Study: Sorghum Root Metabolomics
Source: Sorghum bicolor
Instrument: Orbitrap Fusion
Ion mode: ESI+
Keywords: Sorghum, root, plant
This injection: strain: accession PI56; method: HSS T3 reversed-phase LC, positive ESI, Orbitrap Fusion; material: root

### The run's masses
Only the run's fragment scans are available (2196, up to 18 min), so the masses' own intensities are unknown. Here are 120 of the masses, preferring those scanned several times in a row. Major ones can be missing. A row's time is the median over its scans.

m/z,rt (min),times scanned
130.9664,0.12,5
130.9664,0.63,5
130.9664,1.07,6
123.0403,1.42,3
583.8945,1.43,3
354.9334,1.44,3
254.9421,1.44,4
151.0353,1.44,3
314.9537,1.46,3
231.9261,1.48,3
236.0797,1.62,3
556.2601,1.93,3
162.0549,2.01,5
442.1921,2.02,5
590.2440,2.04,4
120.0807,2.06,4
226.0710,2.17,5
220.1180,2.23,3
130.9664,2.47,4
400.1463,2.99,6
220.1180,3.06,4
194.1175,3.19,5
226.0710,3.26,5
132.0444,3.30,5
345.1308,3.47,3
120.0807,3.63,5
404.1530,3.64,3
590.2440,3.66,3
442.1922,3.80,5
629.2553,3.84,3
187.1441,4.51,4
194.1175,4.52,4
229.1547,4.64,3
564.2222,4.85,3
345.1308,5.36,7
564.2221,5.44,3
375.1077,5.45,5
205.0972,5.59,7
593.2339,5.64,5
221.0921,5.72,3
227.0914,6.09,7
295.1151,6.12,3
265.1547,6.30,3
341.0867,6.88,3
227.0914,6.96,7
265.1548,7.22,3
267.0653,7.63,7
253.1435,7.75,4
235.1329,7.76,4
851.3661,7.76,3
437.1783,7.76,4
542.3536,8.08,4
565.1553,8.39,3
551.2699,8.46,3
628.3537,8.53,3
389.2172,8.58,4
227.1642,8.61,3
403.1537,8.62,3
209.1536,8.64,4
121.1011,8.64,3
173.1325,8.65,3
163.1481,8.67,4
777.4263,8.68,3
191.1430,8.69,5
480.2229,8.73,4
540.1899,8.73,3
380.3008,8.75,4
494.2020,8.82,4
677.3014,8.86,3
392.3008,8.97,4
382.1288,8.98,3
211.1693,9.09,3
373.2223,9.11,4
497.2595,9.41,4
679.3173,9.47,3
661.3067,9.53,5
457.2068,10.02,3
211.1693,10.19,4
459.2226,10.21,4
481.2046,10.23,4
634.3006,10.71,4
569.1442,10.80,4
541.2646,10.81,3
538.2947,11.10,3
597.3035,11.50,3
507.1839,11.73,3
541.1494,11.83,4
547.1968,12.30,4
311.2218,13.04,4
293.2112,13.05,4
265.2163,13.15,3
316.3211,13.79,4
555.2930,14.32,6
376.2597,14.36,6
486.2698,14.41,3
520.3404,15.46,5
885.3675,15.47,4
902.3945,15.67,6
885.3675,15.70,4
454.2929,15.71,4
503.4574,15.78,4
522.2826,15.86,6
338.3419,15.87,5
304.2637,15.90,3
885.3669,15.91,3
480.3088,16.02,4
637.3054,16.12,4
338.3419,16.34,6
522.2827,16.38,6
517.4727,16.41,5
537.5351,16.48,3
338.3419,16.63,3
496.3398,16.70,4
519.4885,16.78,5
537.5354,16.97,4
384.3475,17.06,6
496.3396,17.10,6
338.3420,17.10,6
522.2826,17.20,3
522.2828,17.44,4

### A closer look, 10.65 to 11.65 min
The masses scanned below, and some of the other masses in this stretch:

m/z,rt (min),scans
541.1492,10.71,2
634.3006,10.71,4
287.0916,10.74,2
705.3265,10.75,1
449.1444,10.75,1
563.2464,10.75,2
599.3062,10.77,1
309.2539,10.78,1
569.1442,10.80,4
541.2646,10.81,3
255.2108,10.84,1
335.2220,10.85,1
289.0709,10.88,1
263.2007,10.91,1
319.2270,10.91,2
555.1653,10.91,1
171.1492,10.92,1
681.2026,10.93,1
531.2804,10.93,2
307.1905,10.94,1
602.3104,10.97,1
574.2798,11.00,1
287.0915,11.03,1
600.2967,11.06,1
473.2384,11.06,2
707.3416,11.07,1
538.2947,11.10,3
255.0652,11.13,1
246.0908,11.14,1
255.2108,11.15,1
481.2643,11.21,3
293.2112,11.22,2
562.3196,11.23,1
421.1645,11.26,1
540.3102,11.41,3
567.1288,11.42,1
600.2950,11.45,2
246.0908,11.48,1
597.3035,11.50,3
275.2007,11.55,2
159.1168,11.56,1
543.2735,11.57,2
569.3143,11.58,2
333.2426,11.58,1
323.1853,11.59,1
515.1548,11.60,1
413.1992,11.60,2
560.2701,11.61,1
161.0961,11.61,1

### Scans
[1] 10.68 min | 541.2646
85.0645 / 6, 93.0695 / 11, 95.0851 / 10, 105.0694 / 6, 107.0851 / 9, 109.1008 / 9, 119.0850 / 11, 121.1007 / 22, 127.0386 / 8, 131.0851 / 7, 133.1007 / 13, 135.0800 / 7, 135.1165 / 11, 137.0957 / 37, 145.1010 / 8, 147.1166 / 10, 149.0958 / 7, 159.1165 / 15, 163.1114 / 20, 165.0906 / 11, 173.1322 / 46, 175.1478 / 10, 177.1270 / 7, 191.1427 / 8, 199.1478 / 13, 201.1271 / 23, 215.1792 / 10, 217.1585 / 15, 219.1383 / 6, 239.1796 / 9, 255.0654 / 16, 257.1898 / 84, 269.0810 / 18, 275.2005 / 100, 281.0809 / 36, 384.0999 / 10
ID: Ion C27H41O11+, likely [M+H]+ of C27H40O11; structure open.
Annotated peaks: 281.0809 C17H13O4+ | 275.2005 C18H27O2+ | 257.1898 C18H25O+ | 239.1796 C18H23+ | 217.1585 C15H21O+ | 215.1792 C16H23+ | 201.1271 C14H17O+ | 199.1478 C15H19+ | 191.1427 C13H19O+ | 177.1270 C12H17O+ | 175.1478 C13H19+ | 173.1322 C13H17+ | 165.0906 C10H13O2+ | 163.1114 C11H15O+ | 159.1165 C12H15+ | 149.0958 C10H13O+ | 147.1166 C11H15+ | 145.1010 C11H13+ | 137.0957 C9H13O+ | 135.1165 C10H15+ | 135.0800 C9H11O+ | 133.1007 C10H13+ | 131.0851 C10H11+ | 127.0386 C6H7O3+ | 121.1007 C9H13+ | 119.0850 C9H11+ | 109.1008 C8H13+ | 107.0851 C8H11+ | 105.0694 C8H9+ | 95.0851 C7H11+ | 93.0695 C7H9+ | 85.0645 C5H9O+

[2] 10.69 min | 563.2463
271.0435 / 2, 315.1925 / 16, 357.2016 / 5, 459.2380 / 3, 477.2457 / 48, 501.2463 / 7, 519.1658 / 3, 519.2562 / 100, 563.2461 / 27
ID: Appears at about the same time as scan 1, and together they fit one molecule, C27H40O11, as [M+H]+ there and [M+Na]+ here. So this ion is probably C27H40NaO11+.
Annotated peaks: 563.2461 C27H40NaO11+ (precursor) | 519.2562 C26H40NaO9+ (loss of CO2) | 357.2016 C20H30NaO4+ | 315.1925 C18H28NaO3+

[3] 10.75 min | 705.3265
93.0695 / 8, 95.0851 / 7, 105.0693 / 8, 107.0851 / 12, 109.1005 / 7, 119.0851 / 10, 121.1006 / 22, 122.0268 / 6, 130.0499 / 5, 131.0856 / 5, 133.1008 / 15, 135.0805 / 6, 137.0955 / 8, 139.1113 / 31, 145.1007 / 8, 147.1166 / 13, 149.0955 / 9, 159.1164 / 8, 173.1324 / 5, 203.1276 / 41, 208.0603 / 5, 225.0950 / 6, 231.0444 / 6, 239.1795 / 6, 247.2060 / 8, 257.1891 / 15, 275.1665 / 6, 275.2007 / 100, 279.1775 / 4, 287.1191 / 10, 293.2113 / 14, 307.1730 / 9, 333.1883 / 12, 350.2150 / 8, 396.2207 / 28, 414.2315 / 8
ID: Small ions: 173.1324 C13H17+, 159.1164 C12H15+, 149.0955 C10H13O+, 147.1166 C11H15+, 145.1007 C11H13+, 139.1113 C9H15O+, 137.0955 C9H13O+, 135.0805 C9H11O+, 133.1008 C10H13+, 130.0499 C5H8NO3+, 121.1006 C9H13+, 119.0851 C9H11+, 109.1005 C8H13+, 107.0851 C8H11+, 105.0693 C8H9+, 95.0851 C7H11+, 93.0695 C7H9+. Formula: undetermined. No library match.

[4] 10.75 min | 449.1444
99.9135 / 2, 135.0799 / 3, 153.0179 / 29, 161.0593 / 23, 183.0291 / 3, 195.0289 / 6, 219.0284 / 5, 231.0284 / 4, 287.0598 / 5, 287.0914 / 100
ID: Likely Isosakuranin, COc1ccc(C2CC(=O)c3c(O)cc(OC4OC(CO)C(O)C(O)C4O)cc3O2)cc1 or a close isomer (C22H24O10, [M+H]+). Likely class: Flavonoids.
Annotated peaks: 287.0914 C16H15O5+ (loss of C6H10O5) | 219.0284 C11H7O5+ | 195.0289 C9H7O5+ | 161.0593 C10H9O2+ | 153.0179 C7H5O4+
Ranked candidates for C22H24O10 [M+H]+: Isosakuranin, COc1ccc(C2CC(=O)c3c(O)cc(OC4OC(CO)C(O)C(O)C4O)cc3O2)cc1, p=0.10 | something else, p=0.90

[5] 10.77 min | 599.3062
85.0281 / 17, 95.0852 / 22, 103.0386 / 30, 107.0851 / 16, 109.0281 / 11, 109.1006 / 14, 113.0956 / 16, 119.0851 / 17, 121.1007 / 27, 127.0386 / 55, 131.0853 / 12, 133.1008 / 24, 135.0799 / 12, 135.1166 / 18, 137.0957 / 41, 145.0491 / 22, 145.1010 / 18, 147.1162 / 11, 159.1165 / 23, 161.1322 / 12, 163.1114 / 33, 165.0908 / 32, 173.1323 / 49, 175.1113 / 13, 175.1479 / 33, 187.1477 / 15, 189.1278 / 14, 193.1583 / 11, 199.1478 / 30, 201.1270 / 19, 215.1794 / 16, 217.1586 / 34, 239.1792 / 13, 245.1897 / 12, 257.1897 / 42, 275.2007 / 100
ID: The ion is C30H47O12+.
Annotated peaks: 257.1897 C18H25O+ | 245.1897 C17H25O+ | 239.1792 C18H23+ | 217.1586 C15H21O+ | 215.1794 C16H23+ | 201.1270 C14H17O+ | 199.1478 C15H19+ | 193.1583 C13H21O+ | 187.1477 C14H19+ | 175.1479 C13H19+ | 175.1113 C12H15O+ | 173.1323 C13H17+ | 165.0908 C10H13O2+ | 163.1114 C11H15O+ | 161.1322 C12H17+ | 159.1165 C12H15+ | 147.1162 C11H15+ | 145.1010 C11H13+ | 145.0491 C6H9O4+ | 137.0957 C9H13O+ | 135.1166 C10H15+ | 135.0799 C9H11O+ | 133.1008 C10H13+ | 131.0853 C10H11+ | 127.0386 C6H7O3+ | 121.1007 C9H13+ | 119.0851 C9H11+ | 113.0956 C7H13O+ | 109.1006 C8H13+ | 109.0281 C6H5O2+ | 107.0851 C8H11+ | 103.0386 C4H7O3+ | 95.0852 C7H11+ | 85.0281 C4H5O2+

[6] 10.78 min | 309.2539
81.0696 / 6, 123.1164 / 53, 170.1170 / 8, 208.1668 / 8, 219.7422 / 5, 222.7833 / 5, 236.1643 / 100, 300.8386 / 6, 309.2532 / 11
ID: Ion C18H33N2O2+, likely [M+H]+ of C18H32N2O2; structure open.
Annotated peaks: 309.2532 C18H33N2O2+ (precursor) | 236.1643 C14H22NO2+ (loss of C4H11N) | 170.1170 C9H16NO2+ (loss of C9H17N) | 123.1164 C9H15+ (loss of C9H18N2O2) | 81.0696 C6H9+

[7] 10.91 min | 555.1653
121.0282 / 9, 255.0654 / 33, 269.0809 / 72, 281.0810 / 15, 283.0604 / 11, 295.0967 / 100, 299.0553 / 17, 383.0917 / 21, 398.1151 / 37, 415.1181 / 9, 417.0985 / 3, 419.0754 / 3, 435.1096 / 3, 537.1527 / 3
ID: Formula: undetermined. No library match.

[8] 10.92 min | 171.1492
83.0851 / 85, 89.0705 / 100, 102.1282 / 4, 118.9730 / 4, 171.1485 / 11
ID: Ion C9H19N2O+, likely [M+H]+ of C9H18N2O; structure open.
Annotated peaks: 171.1485 C9H19N2O+ (precursor) | 89.0705 C3H9N2O+ (loss of C6H10) | 83.0851 C6H11+ (loss of C3H8N2O)
Ranked candidates for C9H18N2O [M+H]+: 1-Cyclohexyl-3-ethylurea, CCNC(=O)NC1CCCCC1, p=0.37 | something else, p=0.63

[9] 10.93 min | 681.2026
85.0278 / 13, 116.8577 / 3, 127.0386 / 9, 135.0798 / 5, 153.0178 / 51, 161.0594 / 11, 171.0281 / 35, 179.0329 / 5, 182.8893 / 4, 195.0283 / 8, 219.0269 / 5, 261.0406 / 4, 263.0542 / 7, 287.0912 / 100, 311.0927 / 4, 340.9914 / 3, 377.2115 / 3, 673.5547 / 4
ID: Ion C31H37O17+, likely [M+H]+ of C31H36O17; structure open.
Annotated peaks: 287.0912 C16H15O5+ | 263.0542 C13H11O6+ | 195.0283 C9H7O5+ | 179.0329 C9H7O4+ | 171.0281 C7H7O5+ | 161.0594 C10H9O2+ | 153.0178 C7H5O4+ | 135.0798 C9H11O+ | 127.0386 C6H7O3+ | 85.0278 C4H5O2+

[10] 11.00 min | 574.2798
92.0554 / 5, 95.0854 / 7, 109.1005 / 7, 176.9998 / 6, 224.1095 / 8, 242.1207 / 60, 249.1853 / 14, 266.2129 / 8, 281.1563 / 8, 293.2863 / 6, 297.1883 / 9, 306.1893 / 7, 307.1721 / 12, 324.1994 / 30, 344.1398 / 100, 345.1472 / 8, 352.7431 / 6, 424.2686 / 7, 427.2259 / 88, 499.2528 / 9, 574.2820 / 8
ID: Small ions: 109.1005 C8H13+, 95.0854 C7H11+. Formula: undetermined. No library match.

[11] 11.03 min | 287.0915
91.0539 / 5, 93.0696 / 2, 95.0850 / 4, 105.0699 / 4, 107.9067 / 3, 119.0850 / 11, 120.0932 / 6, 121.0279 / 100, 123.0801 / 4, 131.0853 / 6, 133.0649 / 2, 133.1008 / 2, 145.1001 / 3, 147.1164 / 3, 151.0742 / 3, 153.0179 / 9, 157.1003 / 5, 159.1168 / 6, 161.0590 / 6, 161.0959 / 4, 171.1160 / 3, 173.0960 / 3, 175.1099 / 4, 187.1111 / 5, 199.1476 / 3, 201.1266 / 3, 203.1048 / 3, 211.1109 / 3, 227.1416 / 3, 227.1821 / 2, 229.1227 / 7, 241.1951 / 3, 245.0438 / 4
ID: Ion C16H15O5+, likely [M+H]+ of C16H14O5; structure open.
Annotated peaks: 187.1111 C13H15O+ (loss of C3O4) | 161.0590 C10H9O2+ (loss of C6H6O3) | 157.1003 C12H13+ (loss of C4H2O5) | 153.0179 C7H5O4+ (loss of C9H10O) | 131.0853 C10H11+ (loss of C6H4O5) | 121.0279 C7H5O2+ (loss of C9H10O3) | 119.0850 C9H11+ (loss of C7H4O5) | 105.0699 C8H9+ (loss of C8H6O5) | 91.0539 C7H7+ (loss of C9H8O5)
Ranked candidates for C16H14O5 [M+H]+: licochalcone B, COc1c(C=CC(=O)c2ccc(O)cc2)ccc(O)c1O, p=0.15 | something else, p=0.85

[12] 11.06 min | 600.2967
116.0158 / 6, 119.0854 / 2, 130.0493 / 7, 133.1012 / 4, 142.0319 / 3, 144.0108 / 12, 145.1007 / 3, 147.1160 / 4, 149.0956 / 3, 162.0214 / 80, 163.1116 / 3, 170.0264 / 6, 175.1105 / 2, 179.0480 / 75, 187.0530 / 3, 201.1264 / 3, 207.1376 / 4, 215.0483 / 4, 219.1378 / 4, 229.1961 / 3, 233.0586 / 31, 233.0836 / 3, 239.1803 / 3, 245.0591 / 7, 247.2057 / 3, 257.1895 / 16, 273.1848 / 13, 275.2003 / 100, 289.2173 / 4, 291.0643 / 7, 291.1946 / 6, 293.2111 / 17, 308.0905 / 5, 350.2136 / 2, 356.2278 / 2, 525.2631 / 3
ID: The ion is C28H46N3O9S+. Likely class: Carboxylic acids and derivatives.
Annotated peaks: 293.2111 C18H29O3+ | 291.1946 C18H27O3+ | 275.2003 C18H27O2+ | 273.1848 C18H25O2+ | 257.1895 C18H25O+ | 170.0264 C7H8NO2S+ | 162.0214 C5H8NO3S+ | 144.0108 C5H6NO2S+ | 130.0493 C5H8NO3+ | 116.0158 C4H6NOS+

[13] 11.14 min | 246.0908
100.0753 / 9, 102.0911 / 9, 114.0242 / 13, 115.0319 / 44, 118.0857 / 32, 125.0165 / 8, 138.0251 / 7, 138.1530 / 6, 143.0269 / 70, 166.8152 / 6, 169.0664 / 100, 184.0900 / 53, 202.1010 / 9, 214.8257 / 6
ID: Tentatively C[N+](C)(C)C(C(=O)[O-])C(O)c1c[nH]c(=S)[nH]1 or a related isomer (C9H15N3O3S, [M+H]+). Likely class: Carboxylic acids and derivatives.
Annotated peaks: 202.1010 C8H16N3OS+ (loss of CO2) | 184.0900 C8H14N3S+ (loss of CH2O3) | 169.0664 C7H11N3S+• | 143.0269 C5H7N2OS+ (loss of C4H9NO2) | 125.0165 C5H5N2S+ (loss of C4H11NO3) | 118.0857 C5H12NO2+ (loss of C4H4N2OS) | 115.0319 C4H7N2S+ (loss of C5H9NO3) | 102.0911 C5H12NO+ (loss of C4H4N2O2S) | 100.0753 C5H10NO+ (loss of C4H6N2O2S)
Ranked candidates for C9H15N3O3S [M+H]+: C[N+](C)(C)C(C(=O)[O-])C(O)c1c[nH]c(=S)[nH]1, p=0.33 | something else, p=0.67

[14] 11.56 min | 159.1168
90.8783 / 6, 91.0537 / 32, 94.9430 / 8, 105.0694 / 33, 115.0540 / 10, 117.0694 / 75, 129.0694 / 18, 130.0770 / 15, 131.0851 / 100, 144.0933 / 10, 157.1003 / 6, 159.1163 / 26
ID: The ion is C12H15+.
Annotated peaks: 159.1163 C12H15+ (precursor) | 144.0933 C11H12+• | 131.0851 C10H11+ (loss of C2H4) | 130.0770 C10H10+• | 129.0694 C10H9+ (loss of C2H6) | 117.0694 C9H9+ (loss of C3H6) | 115.0540 C9H7+ (loss of C3H8) | 105.0694 C8H9+ (loss of C4H6) | 91.0537 C7H7+ (loss of C5H8)

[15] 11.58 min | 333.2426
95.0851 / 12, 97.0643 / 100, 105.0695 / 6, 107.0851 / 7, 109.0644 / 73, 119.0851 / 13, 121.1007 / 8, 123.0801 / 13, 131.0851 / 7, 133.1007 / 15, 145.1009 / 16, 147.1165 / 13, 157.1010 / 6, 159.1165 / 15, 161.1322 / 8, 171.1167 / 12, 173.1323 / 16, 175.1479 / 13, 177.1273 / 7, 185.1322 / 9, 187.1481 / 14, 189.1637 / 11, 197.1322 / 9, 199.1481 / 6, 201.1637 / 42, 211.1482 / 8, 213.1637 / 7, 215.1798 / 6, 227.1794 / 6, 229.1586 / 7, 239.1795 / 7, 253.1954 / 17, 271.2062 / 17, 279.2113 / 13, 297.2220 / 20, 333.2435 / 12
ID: Ion C21H33O3+, likely [M+H]+ of C21H32O3; structure open. Likely class: Steroids and steroid derivatives.
Annotated peaks: 333.2435 C21H33O3+ (precursor) | 239.1795 C18H23+ | 229.1586 C16H21O+ (loss of C5H12O2) | 227.1794 C17H23+ (loss of C4H10O3) | 213.1637 C16H21+ (loss of C5H12O3) | 201.1637 C15H21+ (loss of C6H12O3) | 199.1481 C15H19+ (loss of C6H14O3) | 189.1637 C14H21+ (loss of C7H12O3) | 187.1481 C14H19+ (loss of C7H14O3) | 185.1322 C14H17+ (loss of C7H16O3) | 177.1273 C12H17O+ (loss of C9H16O2) | 175.1479 C13H19+ (loss of C8H14O3) | 173.1323 C13H17+ (loss of C8H16O3) | 171.1167 C13H15+ (loss of C8H18O3) | 161.1322 C12H17+ (loss of C9H16O3) | 159.1165 C12H15+ (loss of C9H18O3) | 157.1010 C12H13+ (loss of C9H20O3) | 147.1165 C11H15+ (loss of C10H18O3) | 145.1009 C11H13+ (loss of C10H20O3) | 133.1007 C10H13+ | 131.0851 C10H11+ | 123.0801 C8H11O+ | 121.1007 C9H13+ | 119.0851 C9H11+ | 109.0644 C7H9O+ | 107.0851 C8H11+ | 105.0695 C8H9+ | 97.0643 C6H9O+ | 95.0851 C7H11+
Ranked candidates for C21H32O3 [M+H]+: CC(O)C1(O)CCC2C3CCC4=CC(=O)CCC4(C)C3CCC21C, p=0.19 | CC(O)C1C(O)CC2C3CCC4=CC(=O)CCC4(C)C3CCC21C, p=0.08 | CC(O)C1CCC2C3CCC4=CC(=O)CCC4(C)C3CCC12CO, p=0.05 | something else, p=0.68

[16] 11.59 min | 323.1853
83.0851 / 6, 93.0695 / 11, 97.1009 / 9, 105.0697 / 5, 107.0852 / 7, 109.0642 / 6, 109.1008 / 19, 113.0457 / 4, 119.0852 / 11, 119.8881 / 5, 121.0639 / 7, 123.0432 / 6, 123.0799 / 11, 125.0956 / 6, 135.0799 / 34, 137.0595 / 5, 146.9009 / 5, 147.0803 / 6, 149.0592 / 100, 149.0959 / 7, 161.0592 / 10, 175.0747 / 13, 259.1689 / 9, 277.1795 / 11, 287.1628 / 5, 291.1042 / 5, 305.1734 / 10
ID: The ion is C18H27O5+.
Annotated peaks: 305.1734 C18H25O4+ (loss of H2O) | 287.1628 C18H23O3+ (loss of 2 H2O) | 277.1795 C17H25O3+ (loss of CH2O2) | 259.1689 C17H23O2+ (loss of CH2O2 + H2O) | 175.0747 C11H11O2+ (loss of C7H16O3) | 161.0592 C10H9O2+ (loss of C8H18O3) | 149.0959 C10H13O+ (loss of C8H14O4) | 149.0592 C9H9O2+ (loss of C9H18O3) | 147.0803 C10H11O+ (loss of C8H16O4) | 137.0595 C8H9O2+ (loss of C10H18O3) | 135.0799 C9H11O+ (loss of C9H16O4) | 125.0956 C8H13O+ (loss of C10H14O4) | 123.0799 C8H11O+ | 123.0432 C7H7O2+ | 121.0639 C8H9O+ | 119.0852 C9H11+ | 109.1008 C8H13+ | 109.0642 C7H9O+ | 107.0852 C8H11+ | 105.0697 C8H9+ | 97.1009 C7H13+ | 93.0695 C7H9+ | 83.0851 C6H11+

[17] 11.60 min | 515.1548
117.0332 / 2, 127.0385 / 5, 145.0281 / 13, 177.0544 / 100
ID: Best ion formula, uncertain: C26H27O11+. Likely class: Cinnamic acids and derivatives.
Annotated peaks: 177.0544 C10H9O3+ | 145.0281 C9H5O2+ | 127.0385 C6H7O3+

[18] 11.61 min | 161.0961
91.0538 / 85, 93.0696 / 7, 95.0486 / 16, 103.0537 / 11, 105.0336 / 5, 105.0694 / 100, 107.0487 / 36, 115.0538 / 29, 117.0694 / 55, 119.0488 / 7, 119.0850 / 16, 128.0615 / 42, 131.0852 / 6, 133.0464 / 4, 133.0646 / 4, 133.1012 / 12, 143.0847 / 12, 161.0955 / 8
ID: The ion is C11H13O+.
Annotated peaks: 161.0955 C11H13O+ (precursor) | 143.0847 C11H11+ (loss of H2O) | 133.1012 C10H13+ (loss of CO) | 133.0646 C9H9O+ (loss of C2H4) | 131.0852 C10H11+ (loss of CH2O) | 128.0615 C10H8+• | 119.0850 C9H11+ (loss of C2H2O) | 119.0488 C8H7O+ (loss of C3H6) | 117.0694 C9H9+ (loss of C2H4O) | 115.0538 C9H7+ (loss of C2H6O) | 107.0487 C7H7O+ (loss of C4H6) | 105.0694 C8H9+ (loss of C3H4O) | 105.0336 C7H5O+ (loss of C4H8) | 103.0537 C8H7+ (loss of C3H6O) | 95.0486 C6H7O+ (loss of C5H6) | 93.0696 C7H9+ (loss of C4H4O) | 91.0538 C7H7+ (loss of C4H6O)

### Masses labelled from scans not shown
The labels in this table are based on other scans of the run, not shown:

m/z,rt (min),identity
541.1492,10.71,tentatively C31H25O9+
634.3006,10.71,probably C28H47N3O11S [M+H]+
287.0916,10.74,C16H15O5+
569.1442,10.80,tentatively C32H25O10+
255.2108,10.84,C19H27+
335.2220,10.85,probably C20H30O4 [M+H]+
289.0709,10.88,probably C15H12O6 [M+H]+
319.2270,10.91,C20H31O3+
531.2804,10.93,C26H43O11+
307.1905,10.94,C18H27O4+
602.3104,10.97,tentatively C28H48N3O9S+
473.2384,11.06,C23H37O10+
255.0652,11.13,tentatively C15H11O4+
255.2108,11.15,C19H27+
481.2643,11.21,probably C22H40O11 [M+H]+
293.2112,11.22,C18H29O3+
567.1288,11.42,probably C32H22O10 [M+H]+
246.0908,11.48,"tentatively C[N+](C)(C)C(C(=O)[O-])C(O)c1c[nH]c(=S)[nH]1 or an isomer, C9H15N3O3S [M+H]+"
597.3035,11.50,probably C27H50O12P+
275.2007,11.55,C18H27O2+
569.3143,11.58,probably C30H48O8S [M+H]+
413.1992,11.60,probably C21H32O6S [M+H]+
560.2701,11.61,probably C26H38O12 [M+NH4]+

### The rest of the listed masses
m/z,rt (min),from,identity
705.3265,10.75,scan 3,unknown
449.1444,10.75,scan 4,"likely Isosakuranin or an isomer, C22H24O10 [M+H]+"
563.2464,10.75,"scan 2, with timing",probably [M+Na]+ of the molecule that gives 541.2646 (C27H40O11)
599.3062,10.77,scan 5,C30H47O12+
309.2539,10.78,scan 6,probably C18H32N2O2 [M+H]+
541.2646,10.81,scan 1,probably C27H40O11 [M+H]+
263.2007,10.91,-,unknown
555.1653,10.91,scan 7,unknown
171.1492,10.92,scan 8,probably C9H18N2O [M+H]+
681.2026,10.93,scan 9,probably C31H36O17 [M+H]+
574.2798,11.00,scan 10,unknown
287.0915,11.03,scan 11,probably C16H14O5 [M+H]+
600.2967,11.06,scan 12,C28H46N3O9S+
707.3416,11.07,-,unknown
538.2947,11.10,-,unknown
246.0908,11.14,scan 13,"tentatively C[N+](C)(C)C(C(=O)[O-])C(O)c1c[nH]c(=S)[nH]1 or an isomer, C9H15N3O3S [M+H]+"
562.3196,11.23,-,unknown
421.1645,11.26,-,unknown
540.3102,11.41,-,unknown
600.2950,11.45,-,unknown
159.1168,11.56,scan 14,C12H15+
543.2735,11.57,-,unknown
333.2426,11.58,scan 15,probably C21H32O3 [M+H]+
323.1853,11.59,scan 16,C18H27O5+
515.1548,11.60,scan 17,tentatively C26H27O11+
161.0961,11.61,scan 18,C11H13O+

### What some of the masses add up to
- At 10.81 min, 2 masses probably come from one molecule, C27H40O11: 541.2646 [M+H]+ and 563.2464 [M+Na]+.